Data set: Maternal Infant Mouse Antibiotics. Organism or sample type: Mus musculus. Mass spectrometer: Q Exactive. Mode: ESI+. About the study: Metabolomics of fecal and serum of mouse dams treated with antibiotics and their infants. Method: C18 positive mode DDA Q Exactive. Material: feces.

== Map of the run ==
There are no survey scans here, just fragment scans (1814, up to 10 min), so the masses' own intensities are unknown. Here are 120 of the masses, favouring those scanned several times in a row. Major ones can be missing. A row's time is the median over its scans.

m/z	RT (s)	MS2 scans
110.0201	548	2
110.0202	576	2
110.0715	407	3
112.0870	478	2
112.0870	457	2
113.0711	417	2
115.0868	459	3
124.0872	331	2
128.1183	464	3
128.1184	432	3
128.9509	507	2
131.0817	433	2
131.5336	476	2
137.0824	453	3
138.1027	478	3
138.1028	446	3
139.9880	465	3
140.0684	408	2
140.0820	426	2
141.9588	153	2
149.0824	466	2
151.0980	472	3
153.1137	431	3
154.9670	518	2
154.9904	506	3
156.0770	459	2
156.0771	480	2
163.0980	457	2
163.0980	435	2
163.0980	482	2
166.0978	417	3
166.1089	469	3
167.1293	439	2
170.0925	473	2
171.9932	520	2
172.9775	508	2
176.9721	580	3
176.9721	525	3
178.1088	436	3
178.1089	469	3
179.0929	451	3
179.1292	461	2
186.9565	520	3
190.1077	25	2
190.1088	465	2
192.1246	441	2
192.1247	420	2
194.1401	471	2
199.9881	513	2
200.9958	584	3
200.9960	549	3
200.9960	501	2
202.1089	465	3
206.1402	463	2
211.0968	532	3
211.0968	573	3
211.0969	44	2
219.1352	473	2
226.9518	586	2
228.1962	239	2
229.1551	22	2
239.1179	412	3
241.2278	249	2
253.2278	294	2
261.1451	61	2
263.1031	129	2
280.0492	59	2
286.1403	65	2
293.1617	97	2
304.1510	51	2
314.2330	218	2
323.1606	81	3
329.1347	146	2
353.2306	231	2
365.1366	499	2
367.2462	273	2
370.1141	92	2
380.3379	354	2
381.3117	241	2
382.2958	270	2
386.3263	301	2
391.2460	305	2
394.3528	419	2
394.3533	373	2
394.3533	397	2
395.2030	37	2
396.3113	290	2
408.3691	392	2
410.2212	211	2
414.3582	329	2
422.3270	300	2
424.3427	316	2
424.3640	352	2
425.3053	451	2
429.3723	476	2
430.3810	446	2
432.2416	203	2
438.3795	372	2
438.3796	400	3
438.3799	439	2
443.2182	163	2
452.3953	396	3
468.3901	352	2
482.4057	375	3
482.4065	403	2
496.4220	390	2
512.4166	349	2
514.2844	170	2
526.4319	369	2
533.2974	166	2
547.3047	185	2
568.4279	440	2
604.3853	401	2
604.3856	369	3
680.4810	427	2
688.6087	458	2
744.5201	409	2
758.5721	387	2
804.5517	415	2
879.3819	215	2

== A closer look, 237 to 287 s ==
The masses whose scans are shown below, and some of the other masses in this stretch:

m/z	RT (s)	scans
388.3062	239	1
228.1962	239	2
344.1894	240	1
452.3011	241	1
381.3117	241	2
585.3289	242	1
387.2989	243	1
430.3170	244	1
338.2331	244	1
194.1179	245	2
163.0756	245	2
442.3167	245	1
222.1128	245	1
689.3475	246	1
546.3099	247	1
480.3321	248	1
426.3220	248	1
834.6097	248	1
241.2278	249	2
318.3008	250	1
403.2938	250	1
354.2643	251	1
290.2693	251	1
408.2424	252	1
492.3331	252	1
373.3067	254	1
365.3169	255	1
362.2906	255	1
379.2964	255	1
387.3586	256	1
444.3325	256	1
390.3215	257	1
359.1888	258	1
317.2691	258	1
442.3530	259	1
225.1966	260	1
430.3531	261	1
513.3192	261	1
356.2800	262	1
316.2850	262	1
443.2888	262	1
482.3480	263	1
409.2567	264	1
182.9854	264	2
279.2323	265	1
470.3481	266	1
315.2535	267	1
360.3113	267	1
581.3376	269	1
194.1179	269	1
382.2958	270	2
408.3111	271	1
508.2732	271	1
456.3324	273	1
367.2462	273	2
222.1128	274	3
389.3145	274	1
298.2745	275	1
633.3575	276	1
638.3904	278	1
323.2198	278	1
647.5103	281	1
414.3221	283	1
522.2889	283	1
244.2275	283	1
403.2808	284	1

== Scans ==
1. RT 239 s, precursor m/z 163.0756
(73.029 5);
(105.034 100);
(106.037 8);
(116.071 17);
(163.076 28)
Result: Ion formula C10H11O2+; adduct and structure open. A better scan would help confirm this.
Ranked candidates for C10H10O2 [M+H]+: Benzoylacetone, CC(=O)CC(=O)c1ccccc1: 0.35; Allyl benzoate, C=CCOC(=O)c1ccccc1: 0.16; other: 0.49
Peak assignments: 73.029 C3H5O2+ (C7H6 lost); 105.034 C7H5O+ (C3H6O lost); 163.076 C10H11O2+ (precursor)

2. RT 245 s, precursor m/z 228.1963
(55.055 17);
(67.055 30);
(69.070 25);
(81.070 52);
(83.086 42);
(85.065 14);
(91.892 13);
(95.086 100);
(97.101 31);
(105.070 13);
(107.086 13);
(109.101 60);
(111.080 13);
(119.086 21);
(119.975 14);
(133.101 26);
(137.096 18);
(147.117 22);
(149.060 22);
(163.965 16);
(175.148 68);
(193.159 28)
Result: Ion formula C13H26NO2+; adduct and structure open. Likely class: Fatty Acyls.
Peak assignments: 55.055 C4H7+ (C9H19NO2 lost); 67.055 C5H7+ (C8H19NO2 lost); 69.070 C5H9+ (C8H17NO2 lost); 81.070 C6H9+ (C7H17NO2 lost); 83.086 C6H11+ (C7H15NO2 lost); 85.065 C5H9O+ (C8H17NO lost); 95.086 C7H11+ (C6H15NO2 lost); 97.101 C7H13+ (C6H13NO2 lost); 105.070 C8H9+; 107.086 C8H11+; 109.101 C8H13+ (C5H13NO2 lost); 111.080 C7H11O+ (C6H15NO lost); 119.086 C9H11+; 133.101 C10H13+; 147.117 C11H15+; 175.148 C13H19+ (2 H2O + NH3 lost); 193.159 C13H21O+ (H2O + NH3 lost)

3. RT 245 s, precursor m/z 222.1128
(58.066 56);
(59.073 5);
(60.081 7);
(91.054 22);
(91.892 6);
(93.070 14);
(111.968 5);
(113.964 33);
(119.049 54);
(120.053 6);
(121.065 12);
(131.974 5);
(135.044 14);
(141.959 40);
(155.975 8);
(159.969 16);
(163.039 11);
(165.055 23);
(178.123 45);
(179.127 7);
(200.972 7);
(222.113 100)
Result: Ion formula C12H16NO3+; adduct and structure open.
Peak assignments: 58.066 C3H8N+ (C9H8O3 lost); 60.081 C3H10N+ (C9H6O3 lost); 91.054 C7H7+ (C5H9NO3 lost); 93.070 C7H9+ (C5H7NO3 lost); 119.049 C8H7O+ (C4H9NO2 lost); 121.065 C8H9O+ (C4H7NO2 lost); 135.044 C8H7O2+ (C4H9NO lost); 163.039 C9H7O3+ (C3H9N lost); 165.055 C9H9O3+ (C3H7N lost); 178.123 C11H16NO+ (CO2 lost); 222.113 C12H16NO3+ (precursor)

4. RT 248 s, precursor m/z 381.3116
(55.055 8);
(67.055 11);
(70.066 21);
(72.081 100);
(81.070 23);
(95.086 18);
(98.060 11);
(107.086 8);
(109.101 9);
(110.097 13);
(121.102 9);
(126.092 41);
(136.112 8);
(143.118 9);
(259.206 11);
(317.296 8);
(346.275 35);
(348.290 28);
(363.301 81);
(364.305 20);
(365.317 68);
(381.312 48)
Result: Ion formula C22H41N2O3+; adduct and structure open.
Peak assignments: 55.055 C4H7+; 67.055 C5H7+; 70.066 C4H8N+; 72.081 C4H10N+; 81.070 C6H9+; 95.086 C7H11+; 98.060 C5H8NO+; 107.086 C8H11+; 109.101 C8H13+; 110.097 C7H12N+; 121.102 C9H13+; 126.092 C7H12NO+; 136.112 C9H14N+; 143.118 C7H15N2O+; 317.296 C21H37N2+ (CH2O2 + H2O lost); 346.275 C22H36NO2+ (H2O + NH3 lost); 363.301 C22H39N2O2+ (H2O lost); 381.312 C22H41N2O3+ (precursor)

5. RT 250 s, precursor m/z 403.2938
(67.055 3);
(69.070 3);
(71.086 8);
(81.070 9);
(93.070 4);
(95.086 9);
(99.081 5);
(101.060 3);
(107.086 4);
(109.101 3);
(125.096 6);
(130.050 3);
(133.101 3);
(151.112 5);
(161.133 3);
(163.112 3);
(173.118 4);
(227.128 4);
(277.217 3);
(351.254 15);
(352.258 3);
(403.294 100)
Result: Ion formula C22H40N2NaO3+; adduct and structure open. This ion alone may not settle the call.
Peak assignments: 67.055 C5H7+; 69.070 C5H9+; 71.086 C5H11+; 81.070 C6H9+; 93.070 C7H9+; 95.086 C7H11+; 99.081 C6H11O+; 101.060 C5H9O2+; 107.086 C8H11+; 109.101 C8H13+; 125.096 C8H13O+; 130.050 C5H8NO3+; 133.101 C10H13+; 151.112 C10H15O+; 161.133 C12H17+; 163.112 C11H15O+; 173.118 C9H17O3+; 277.217 C18H29O2+ (C4H11N2NaO lost); 403.294 C22H40N2NaO3+ (precursor)

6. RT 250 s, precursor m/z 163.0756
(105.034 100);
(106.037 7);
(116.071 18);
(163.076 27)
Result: Ion formula C10H11O2+; adduct and structure open. A better scan would help confirm this.
Ranked candidates for C10H10O2 [M+H]+: Benzoylacetone, CC(=O)CC(=O)c1ccccc1: 0.35; Allyl benzoate, C=CCOC(=O)c1ccccc1: 0.16; other: 0.49
Peak assignments: 105.034 C7H5O+ (C3H6O lost); 163.076 C10H11O2+ (precursor)

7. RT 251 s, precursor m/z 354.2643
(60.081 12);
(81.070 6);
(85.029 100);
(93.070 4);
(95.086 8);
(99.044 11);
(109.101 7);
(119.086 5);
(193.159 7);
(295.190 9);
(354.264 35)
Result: Fragments are those of a acylcarnitine. Mass fits CAR 13:2, C20H35NO4, as [M+H]+. The chain is known only by its carbons and double bonds.
Peak assignments: 60.081 C3H10N+; 81.070 C6H9+; 85.029 C4H5O2+; 93.070 C7H9+; 95.086 C7H11+; 99.044 C5H7O2+; 109.101 C8H13+; 119.086 C9H11+; 193.159 C13H21O+ (C7H15NO3 lost); 295.190 C17H27O4+ (C3H9N lost); 354.264 C20H36NO4+ (precursor)

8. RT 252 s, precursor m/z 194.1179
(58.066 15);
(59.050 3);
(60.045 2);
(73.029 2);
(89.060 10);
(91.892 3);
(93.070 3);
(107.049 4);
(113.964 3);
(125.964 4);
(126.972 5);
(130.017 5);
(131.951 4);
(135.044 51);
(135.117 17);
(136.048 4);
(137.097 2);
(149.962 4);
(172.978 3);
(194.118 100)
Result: Tentative composition C11H16NO2+.
Ranked candidates for C11H16NO2 [M]+: (3-carboxyphenyl)methyl-trimethylazanium, C[N+](C)(C)Cc1cccc(C(=O)O)c1: 0.36; (4-carboxyphenyl)methyl-trimethylazanium, C[N+](C)(C)Cc1ccc(C(=O)O)cc1: 0.05; other: 0.59
Peak assignments: 58.066 C3H8N+ (C8H8O2 lost); 59.050 C3H7O+ (C8H9NO lost); 60.045 C2H6NO+ (C9H10O lost); 73.029 C3H5O2+ (C8H11N lost); 93.070 C7H9+ (C4H7NO2 lost); 107.049 C7H7O+ (C4H9NO lost); 135.044 C8H7O2+ (C3H9N lost); 135.117 C10H15+ (CHNO2 lost); 137.097 C9H13O+ (C2H3NO lost); 194.118 C11H16NO2+ (precursor)

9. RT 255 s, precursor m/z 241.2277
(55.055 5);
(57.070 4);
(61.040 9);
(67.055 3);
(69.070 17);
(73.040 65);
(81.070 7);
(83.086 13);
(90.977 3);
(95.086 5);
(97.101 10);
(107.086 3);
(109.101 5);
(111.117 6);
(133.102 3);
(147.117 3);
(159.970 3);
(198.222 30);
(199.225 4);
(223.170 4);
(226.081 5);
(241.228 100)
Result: C14H29N2O+; most likely C14H28N2O as [M+H]+. No structure assigned.
Ranked candidates for C14H28N2O [M+H]+: 5,5-dipentyl-1,3-diazinan-2-one, CCCCCC1(CCCCC)CNC(=O)NC1: 0.08; 4-undecylimidazolidin-2-one, CCCCCCCCCCCC1CNC(=O)N1: 0.08; other: 0.84
Peak assignments: 55.055 C4H7+ (C10H22N2O lost); 57.070 C4H9+ (C10H20N2O lost); 67.055 C5H7+ (C9H22N2O lost); 69.070 C5H9+ (C9H20N2O lost); 73.040 C2H5N2O+ (C12H24 lost); 81.070 C6H9+ (C8H20N2O lost); 83.086 C6H11+ (C8H18N2O lost); 95.086 C7H11+ (C7H18N2O lost); 97.101 C7H13+ (C7H16N2O lost); 107.086 C8H11+; 109.101 C8H13+ (C6H16N2O lost); 111.117 C8H15+ (C6H14N2O lost); 198.222 C13H28N+ (HNCO lost); 241.228 C14H29N2O+ (precursor)

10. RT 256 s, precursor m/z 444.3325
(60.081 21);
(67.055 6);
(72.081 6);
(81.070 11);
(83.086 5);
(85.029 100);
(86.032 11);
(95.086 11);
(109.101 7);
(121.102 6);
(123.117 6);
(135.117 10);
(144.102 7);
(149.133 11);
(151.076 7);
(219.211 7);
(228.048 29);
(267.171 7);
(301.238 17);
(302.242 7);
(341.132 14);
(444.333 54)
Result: [M+H]+ of CAR 17:1;O2, C24H45NO6 (rule-based lipid annotation).
Peak assignments: 60.081 C3H10N+; 67.055 C5H7+; 72.081 C4H10N+; 81.070 C6H9+; 83.086 C6H11+; 85.029 C4H5O2+; 95.086 C7H11+; 109.101 C8H13+; 121.102 C9H13+; 123.117 C9H15+; 135.117 C10H15+; 144.102 C7H14NO2+; 149.133 C11H17+; 151.076 C9H11O2+; 219.211 C16H27+; 301.238 C17H33O4+ (C7H13NO2 lost); 444.333 C24H46NO6+ (precursor)

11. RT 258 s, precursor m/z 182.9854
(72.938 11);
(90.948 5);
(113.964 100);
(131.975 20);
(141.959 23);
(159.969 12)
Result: Likely inorganic or metal-containing ion.

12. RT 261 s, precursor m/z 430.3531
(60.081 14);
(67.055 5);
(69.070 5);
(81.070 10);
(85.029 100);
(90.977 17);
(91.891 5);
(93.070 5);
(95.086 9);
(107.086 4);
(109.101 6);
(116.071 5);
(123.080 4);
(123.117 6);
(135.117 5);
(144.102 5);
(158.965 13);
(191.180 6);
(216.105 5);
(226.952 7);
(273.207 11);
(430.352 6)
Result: Fragments are those of a acylcarnitine. Mass fits CAR 17:0;O, C24H47NO5, as [M+H]+. The places of the oxygens and of any double bond are not determined.
Peak assignments: 60.081 C3H10N+; 67.055 C5H7+; 69.070 C5H9+; 81.070 C6H9+; 85.029 C4H5O2+; 93.070 C7H9+; 95.086 C7H11+; 107.086 C8H11+; 109.101 C8H13+; 116.071 C5H10NO2+; 123.080 C8H11O+; 123.117 C9H15+; 135.117 C10H15+; 144.102 C7H14NO2+; 191.180 C14H23+; 273.207 C15H29O4+ (C9H19NO lost); 430.352 C24H48NO5+ (precursor)

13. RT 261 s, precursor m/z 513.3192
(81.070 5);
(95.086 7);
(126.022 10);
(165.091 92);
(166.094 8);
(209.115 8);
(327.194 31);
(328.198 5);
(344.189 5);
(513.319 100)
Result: C29H46NaO6+; most likely C29H46O6 as [M+Na]+. No structure assigned. This ion alone may not settle the call.
Peak assignments: 81.070 C6H9+; 95.086 C7H11+; 165.091 C10H13O2+; 209.115 C10H18NaO3+; 327.194 C19H28NaO3+ (C10H18O3 lost); 513.319 C29H46NaO6+ (precursor)

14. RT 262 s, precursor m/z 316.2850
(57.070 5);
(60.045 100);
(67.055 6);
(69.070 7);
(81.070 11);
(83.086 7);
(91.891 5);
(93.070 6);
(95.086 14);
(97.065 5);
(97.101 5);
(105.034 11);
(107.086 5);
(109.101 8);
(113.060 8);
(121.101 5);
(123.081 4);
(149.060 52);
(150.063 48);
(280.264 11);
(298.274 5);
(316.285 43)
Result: Ion formula C18H38NO3+; adduct and structure open.
Peak assignments: 57.070 C4H9+; 60.045 C2H6NO+; 67.055 C5H7+; 69.070 C5H9+; 81.070 C6H9+; 83.086 C6H11+; 93.070 C7H9+; 95.086 C7H11+; 97.065 C6H9O+; 97.101 C7H13+; 107.086 C8H11+; 109.101 C8H13+; 113.060 C6H9O2+; 121.101 C9H13+; 123.081 C8H11O+; 280.264 C18H34NO+ (2 H2O lost); 298.274 C18H36NO2+ (H2O lost); 316.285 C18H38NO3+ (precursor)

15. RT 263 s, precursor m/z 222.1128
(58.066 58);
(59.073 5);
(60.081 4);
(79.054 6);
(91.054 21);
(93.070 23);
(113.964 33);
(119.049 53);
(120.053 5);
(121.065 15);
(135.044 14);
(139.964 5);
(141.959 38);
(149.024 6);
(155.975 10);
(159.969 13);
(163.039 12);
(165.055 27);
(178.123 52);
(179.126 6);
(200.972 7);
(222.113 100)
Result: Ion formula C12H16NO3+; adduct and structure open.
Peak assignments: 58.066 C3H8N+ (C9H8O3 lost); 60.081 C3H10N+ (C9H6O3 lost); 79.054 C6H7+ (C6H9NO3 lost); 91.054 C7H7+ (C5H9NO3 lost); 93.070 C7H9+ (C5H7NO3 lost); 119.049 C8H7O+ (C4H9NO2 lost); 121.065 C8H9O+ (C4H7NO2 lost); 135.044 C8H7O2+ (C4H9NO lost); 149.024 C8H5O3+ (C4H11N lost); 163.039 C9H7O3+ (C3H9N lost); 165.055 C9H9O3+ (C3H7N lost); 178.123 C11H16NO+ (CO2 lost); 222.113 C12H16NO3+ (precursor)

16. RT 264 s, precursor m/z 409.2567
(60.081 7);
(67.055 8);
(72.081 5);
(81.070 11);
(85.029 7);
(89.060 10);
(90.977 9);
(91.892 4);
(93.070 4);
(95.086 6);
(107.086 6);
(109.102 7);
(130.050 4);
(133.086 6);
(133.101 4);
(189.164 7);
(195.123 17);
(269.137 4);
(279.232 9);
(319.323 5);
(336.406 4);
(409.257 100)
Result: C21H38NaO6+; most likely C21H38O6 as [M+Na]+. No structure assigned. This ion alone may not settle the call.
Peak assignments: 67.055 C5H7+; 81.070 C6H9+; 85.029 C4H5O2+; 93.070 C7H9+; 95.086 C7H11+; 107.086 C8H11+; 109.102 C8H13+; 133.101 C10H13+; 189.164 C14H21+; 195.123 C8H19O5+; 269.137 C12H22NaO5+ (C9H16O lost); 279.232 C18H31O2+ (C3H7NaO4 lost); 409.257 C21H38NaO6+ (precursor)

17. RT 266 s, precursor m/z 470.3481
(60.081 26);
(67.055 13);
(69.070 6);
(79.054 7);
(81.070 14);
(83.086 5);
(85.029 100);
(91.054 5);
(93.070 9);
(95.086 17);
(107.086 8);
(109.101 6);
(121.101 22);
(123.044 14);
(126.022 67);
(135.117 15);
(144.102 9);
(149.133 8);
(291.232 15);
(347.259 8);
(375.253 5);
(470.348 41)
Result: Fragments are those of a acylcarnitine. Mass fits CAR 19:2;O2, C26H47NO6, as [M+H]+.
Peak assignments: 60.081 C3H10N+; 67.055 C5H7+; 69.070 C5H9+; 79.054 C6H7+; 81.070 C6H9+; 83.086 C6H11+; 85.029 C4H5O2+; 91.054 C7H7+; 93.070 C7H9+; 95.086 C7H11+; 107.086 C8H11+; 109.101 C8H13+; 121.101 C9H13+; 123.044 C7H7O2+; 135.117 C10H15+; 144.102 C7H14NO2+; 149.133 C11H17+; 291.232 C19H31O2+ (C7H17NO4 lost); 375.253 C23H35O4+; 470.348 C26H48NO6+ (precursor)

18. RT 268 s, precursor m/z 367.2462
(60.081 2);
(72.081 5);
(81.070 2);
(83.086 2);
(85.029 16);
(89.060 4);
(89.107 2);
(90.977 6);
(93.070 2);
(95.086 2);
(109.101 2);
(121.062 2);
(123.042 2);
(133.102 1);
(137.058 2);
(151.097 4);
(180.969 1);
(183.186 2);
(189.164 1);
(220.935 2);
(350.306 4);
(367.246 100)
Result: [M+Na]+ of C19H36O5; a weak lead is bempedoic acid, CC(C)(CCCCCC(O)CCCCCC(C)(C)C(=O)O)C(=O)O or something close to it. A better scan would help confirm this.
Peak assignments: 81.070 C6H9+; 83.086 C6H11+; 85.029 C4H5O2+; 93.070 C7H9+; 95.086 C7H11+; 109.101 C8H13+; 121.062 C6H10NaO+; 123.042 C5H8NaO2+; 133.102 C10H13+; 137.058 C6H10NaO2+; 151.097 C6H15O4+; 189.164 C14H21+; 367.246 C19H36NaO5+ (precursor)

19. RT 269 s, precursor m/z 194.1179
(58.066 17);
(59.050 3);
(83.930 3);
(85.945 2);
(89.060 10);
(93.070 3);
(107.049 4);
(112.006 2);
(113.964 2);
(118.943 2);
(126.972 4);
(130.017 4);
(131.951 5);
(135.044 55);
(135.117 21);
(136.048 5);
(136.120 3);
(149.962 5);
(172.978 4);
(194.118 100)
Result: Tentative composition C11H16NO2+.
Ranked candidates for C11H16NO2 [M]+: (3-carboxyphenyl)methyl-trimethylazanium, C[N+](C)(C)Cc1cccc(C(=O)O)c1: 0.36; (4-carboxyphenyl)methyl-trimethylazanium, C[N+](C)(C)Cc1ccc(C(=O)O)cc1: 0.05; other: 0.59
Peak assignments: 58.066 C3H8N+ (C8H8O2 lost); 59.050 C3H7O+ (C8H9NO lost); 93.070 C7H9+ (C4H7NO2 lost); 107.049 C7H7O+ (C4H9NO lost); 135.044 C8H7O2+ (C3H9N lost); 135.117 C10H15+ (CHNO2 lost); 194.118 C11H16NO2+ (precursor)

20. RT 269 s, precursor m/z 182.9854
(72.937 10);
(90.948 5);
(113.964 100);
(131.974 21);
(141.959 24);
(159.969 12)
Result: Likely inorganic or metal-containing ion.

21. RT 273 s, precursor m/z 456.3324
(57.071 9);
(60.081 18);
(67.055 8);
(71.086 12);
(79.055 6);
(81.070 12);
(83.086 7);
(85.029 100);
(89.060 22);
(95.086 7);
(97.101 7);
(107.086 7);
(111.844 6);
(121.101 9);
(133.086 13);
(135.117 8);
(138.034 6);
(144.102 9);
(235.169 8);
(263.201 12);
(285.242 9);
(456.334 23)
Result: [M+H]+ of CAR 18:2;O2, C25H45NO6 (rule-based lipid annotation).
Peak assignments: 57.071 C4H9+; 60.081 C3H10N+; 67.055 C5H7+; 71.086 C5H11+; 79.055 C6H7+; 81.070 C6H9+; 83.086 C6H11+; 85.029 C4H5O2+; 95.086 C7H11+; 97.101 C7H13+; 107.086 C8H11+; 121.101 C9H13+; 135.117 C10H15+; 144.102 C7H14NO2+; 235.169 C15H23O2+; 263.201 C17H27O2+ (C8H19NO4 lost); 285.242 C17H33O3+ (C8H13NO3 lost); 456.334 C25H46NO6+ (precursor)

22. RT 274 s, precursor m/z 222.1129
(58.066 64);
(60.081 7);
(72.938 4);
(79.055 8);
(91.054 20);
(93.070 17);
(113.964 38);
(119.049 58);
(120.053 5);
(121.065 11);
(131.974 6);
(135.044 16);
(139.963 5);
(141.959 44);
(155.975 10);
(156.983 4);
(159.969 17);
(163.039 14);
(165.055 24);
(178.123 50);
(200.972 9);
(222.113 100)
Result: Ion formula C12H16NO3+; adduct and structure open.
Peak assignments: 58.066 C3H8N+ (C9H8O3 lost); 60.081 C3H10N+ (C9H6O3 lost); 79.055 C6H7+ (C6H9NO3 lost); 91.054 C7H7+ (C5H9NO3 lost); 93.070 C7H9+ (C5H7NO3 lost); 119.049 C8H7O+ (C4H9NO2 lost); 121.065 C8H9O+ (C4H7NO2 lost); 135.044 C8H7O2+ (C4H9NO lost); 163.039 C9H7O3+ (C3H9N lost); 165.055 C9H9O3+ (C3H7N lost); 178.123 C11H16NO+ (CO2 lost); 222.113 C12H16NO3+ (precursor)

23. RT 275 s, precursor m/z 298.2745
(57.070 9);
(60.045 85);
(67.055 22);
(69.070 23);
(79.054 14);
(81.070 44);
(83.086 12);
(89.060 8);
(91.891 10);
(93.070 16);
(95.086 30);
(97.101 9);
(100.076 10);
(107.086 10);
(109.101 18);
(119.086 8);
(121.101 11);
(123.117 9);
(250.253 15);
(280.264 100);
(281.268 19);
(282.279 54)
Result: Ion formula C18H36NO2+; adduct and structure open.
Peak assignments: 57.070 C4H9+; 60.045 C2H6NO+; 67.055 C5H7+; 69.070 C5H9+; 79.054 C6H7+; 81.070 C6H9+; 83.086 C6H11+; 93.070 C7H9+; 95.086 C7H11+; 97.101 C7H13+; 100.076 C5H10NO+ (C13H26O lost); 107.086 C8H11+; 109.101 C8H13+ (C10H23NO2 lost); 119.086 C9H11+; 121.101 C9H13+; 123.117 C9H15+ (C9H21NO2 lost); 250.253 C17H32N+ (CH4O2 lost); 280.264 C18H34NO+ (H2O lost)

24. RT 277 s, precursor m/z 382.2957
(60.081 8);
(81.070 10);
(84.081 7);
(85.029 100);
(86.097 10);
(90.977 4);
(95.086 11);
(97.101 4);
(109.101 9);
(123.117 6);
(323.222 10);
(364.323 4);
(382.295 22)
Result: acylcarnitine; CAR 15:2; C22H39NO4; [M+H]+.
Peak assignments: 60.081 C3H10N+; 81.070 C6H9+; 84.081 C5H10N+; 85.029 C4H5O2+; 86.097 C5H12N+; 95.086 C7H11+; 97.101 C7H13+; 109.101 C8H13+; 123.117 C9H15+; 323.222 C19H31O4+ (C3H9N lost); 382.295 C22H40NO4+ (precursor)

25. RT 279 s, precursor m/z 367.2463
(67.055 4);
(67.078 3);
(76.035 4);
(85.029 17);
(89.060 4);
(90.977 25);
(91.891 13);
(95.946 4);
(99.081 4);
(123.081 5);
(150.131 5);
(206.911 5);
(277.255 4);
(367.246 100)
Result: Tentative composition C19H36NaO5+. A better scan would help confirm this.

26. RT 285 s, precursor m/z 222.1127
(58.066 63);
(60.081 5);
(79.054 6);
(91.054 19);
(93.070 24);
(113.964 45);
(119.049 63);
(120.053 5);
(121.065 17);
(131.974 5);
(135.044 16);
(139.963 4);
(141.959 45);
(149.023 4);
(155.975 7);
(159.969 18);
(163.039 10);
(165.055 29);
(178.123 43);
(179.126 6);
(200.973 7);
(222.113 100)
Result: Ion formula C12H16NO3+; adduct and structure open.
Peak assignments: 58.066 C3H8N+ (C9H8O3 lost); 60.081 C3H10N+ (C9H6O3 lost); 79.054 C6H7+ (C6H9NO3 lost); 91.054 C7H7+ (C5H9NO3 lost); 93.070 C7H9+ (C5H7NO3 lost); 119.049 C8H7O+ (C4H9NO2 lost); 121.065 C8H9O+ (C4H7NO2 lost); 135.044 C8H7O2+ (C4H9NO lost); 149.023 C8H5O3+ (C4H11N lost); 163.039 C9H7O3+ (C3H9N lost); 165.055 C9H9O3+ (C3H7N lost); 178.123 C11H16NO+ (CO2 lost); 222.113 C12H16NO3+ (precursor)

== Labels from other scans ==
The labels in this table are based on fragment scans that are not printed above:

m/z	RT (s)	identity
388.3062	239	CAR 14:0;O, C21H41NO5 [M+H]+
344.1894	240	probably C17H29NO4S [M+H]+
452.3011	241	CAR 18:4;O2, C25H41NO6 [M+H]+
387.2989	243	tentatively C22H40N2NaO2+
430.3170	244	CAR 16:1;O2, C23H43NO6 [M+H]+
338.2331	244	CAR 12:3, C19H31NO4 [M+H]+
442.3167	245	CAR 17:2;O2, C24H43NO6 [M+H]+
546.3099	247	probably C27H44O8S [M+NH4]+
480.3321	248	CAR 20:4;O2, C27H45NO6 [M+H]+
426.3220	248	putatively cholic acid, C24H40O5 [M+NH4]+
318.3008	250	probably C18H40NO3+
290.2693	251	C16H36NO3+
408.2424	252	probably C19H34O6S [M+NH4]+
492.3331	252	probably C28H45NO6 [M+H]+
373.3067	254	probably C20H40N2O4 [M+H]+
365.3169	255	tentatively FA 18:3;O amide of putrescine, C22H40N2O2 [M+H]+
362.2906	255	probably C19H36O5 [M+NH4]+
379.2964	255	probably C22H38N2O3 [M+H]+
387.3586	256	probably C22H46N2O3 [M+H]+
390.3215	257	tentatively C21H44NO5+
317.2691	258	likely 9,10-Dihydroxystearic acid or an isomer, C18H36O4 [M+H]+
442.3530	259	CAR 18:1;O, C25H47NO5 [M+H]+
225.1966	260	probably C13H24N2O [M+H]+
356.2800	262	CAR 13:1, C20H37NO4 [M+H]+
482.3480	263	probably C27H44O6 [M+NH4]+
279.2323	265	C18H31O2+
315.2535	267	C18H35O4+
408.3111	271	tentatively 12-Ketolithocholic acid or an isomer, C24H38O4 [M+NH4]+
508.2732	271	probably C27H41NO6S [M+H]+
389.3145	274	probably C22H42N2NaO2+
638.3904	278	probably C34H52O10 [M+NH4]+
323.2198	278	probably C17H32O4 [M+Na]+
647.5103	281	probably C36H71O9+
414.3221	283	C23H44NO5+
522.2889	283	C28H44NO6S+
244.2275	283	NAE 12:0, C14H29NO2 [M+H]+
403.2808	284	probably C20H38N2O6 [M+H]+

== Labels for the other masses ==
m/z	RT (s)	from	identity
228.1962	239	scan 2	C13H26NO2+
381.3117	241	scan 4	C22H41N2O3+
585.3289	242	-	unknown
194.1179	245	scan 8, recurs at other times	tentatively C11H16NO2+ (perhaps background, or a peak's tail)
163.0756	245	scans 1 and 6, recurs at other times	probably C10H11O2+ (perhaps background, or a peak's tail)
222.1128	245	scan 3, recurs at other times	C12H16NO3+ (perhaps background, or a peak's tail)
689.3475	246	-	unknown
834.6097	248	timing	probably [2M+NH4]+ of the molecule that gives 426.3220 (putatively cholic acid)
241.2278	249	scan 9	probably C14H28N2O [M+H]+
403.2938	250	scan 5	probably C22H40N2NaO3+
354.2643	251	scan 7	CAR 13:2, C20H35NO4 [M+H]+
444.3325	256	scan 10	CAR 17:1;O2, C24H45NO6 [M+H]+
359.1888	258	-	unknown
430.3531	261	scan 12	CAR 17:0;O, C24H47NO5 [M+H]+
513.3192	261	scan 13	probably C29H46O6 [M+Na]+
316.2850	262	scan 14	C18H38NO3+
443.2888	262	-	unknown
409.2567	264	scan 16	probably C21H38O6 [M+Na]+
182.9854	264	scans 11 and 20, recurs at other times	probably an inorganic or metal-containing ion (perhaps background, or a peak's tail)
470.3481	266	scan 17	CAR 19:2;O2, C26H47NO6 [M+H]+
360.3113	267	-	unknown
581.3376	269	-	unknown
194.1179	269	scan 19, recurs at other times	tentatively C11H16NO2+ (perhaps background, or a peak's tail)
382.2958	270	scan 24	CAR 15:2, C22H39NO4 [M+H]+
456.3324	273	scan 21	CAR 18:2;O2, C25H45NO6 [M+H]+
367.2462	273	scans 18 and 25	tentatively bempedoic acid or an isomer, C19H36O5 [M+Na]+
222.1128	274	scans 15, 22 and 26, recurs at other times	C12H16NO3+ (perhaps background, or a peak's tail)
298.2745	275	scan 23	C18H36NO2+
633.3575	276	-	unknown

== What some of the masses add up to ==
- At 248 s, 2 masses probably come from one molecule, putatively cholic acid (C24H40O5): 426.3220 [M+NH4]+ and 834.6097 [2M+NH4]+.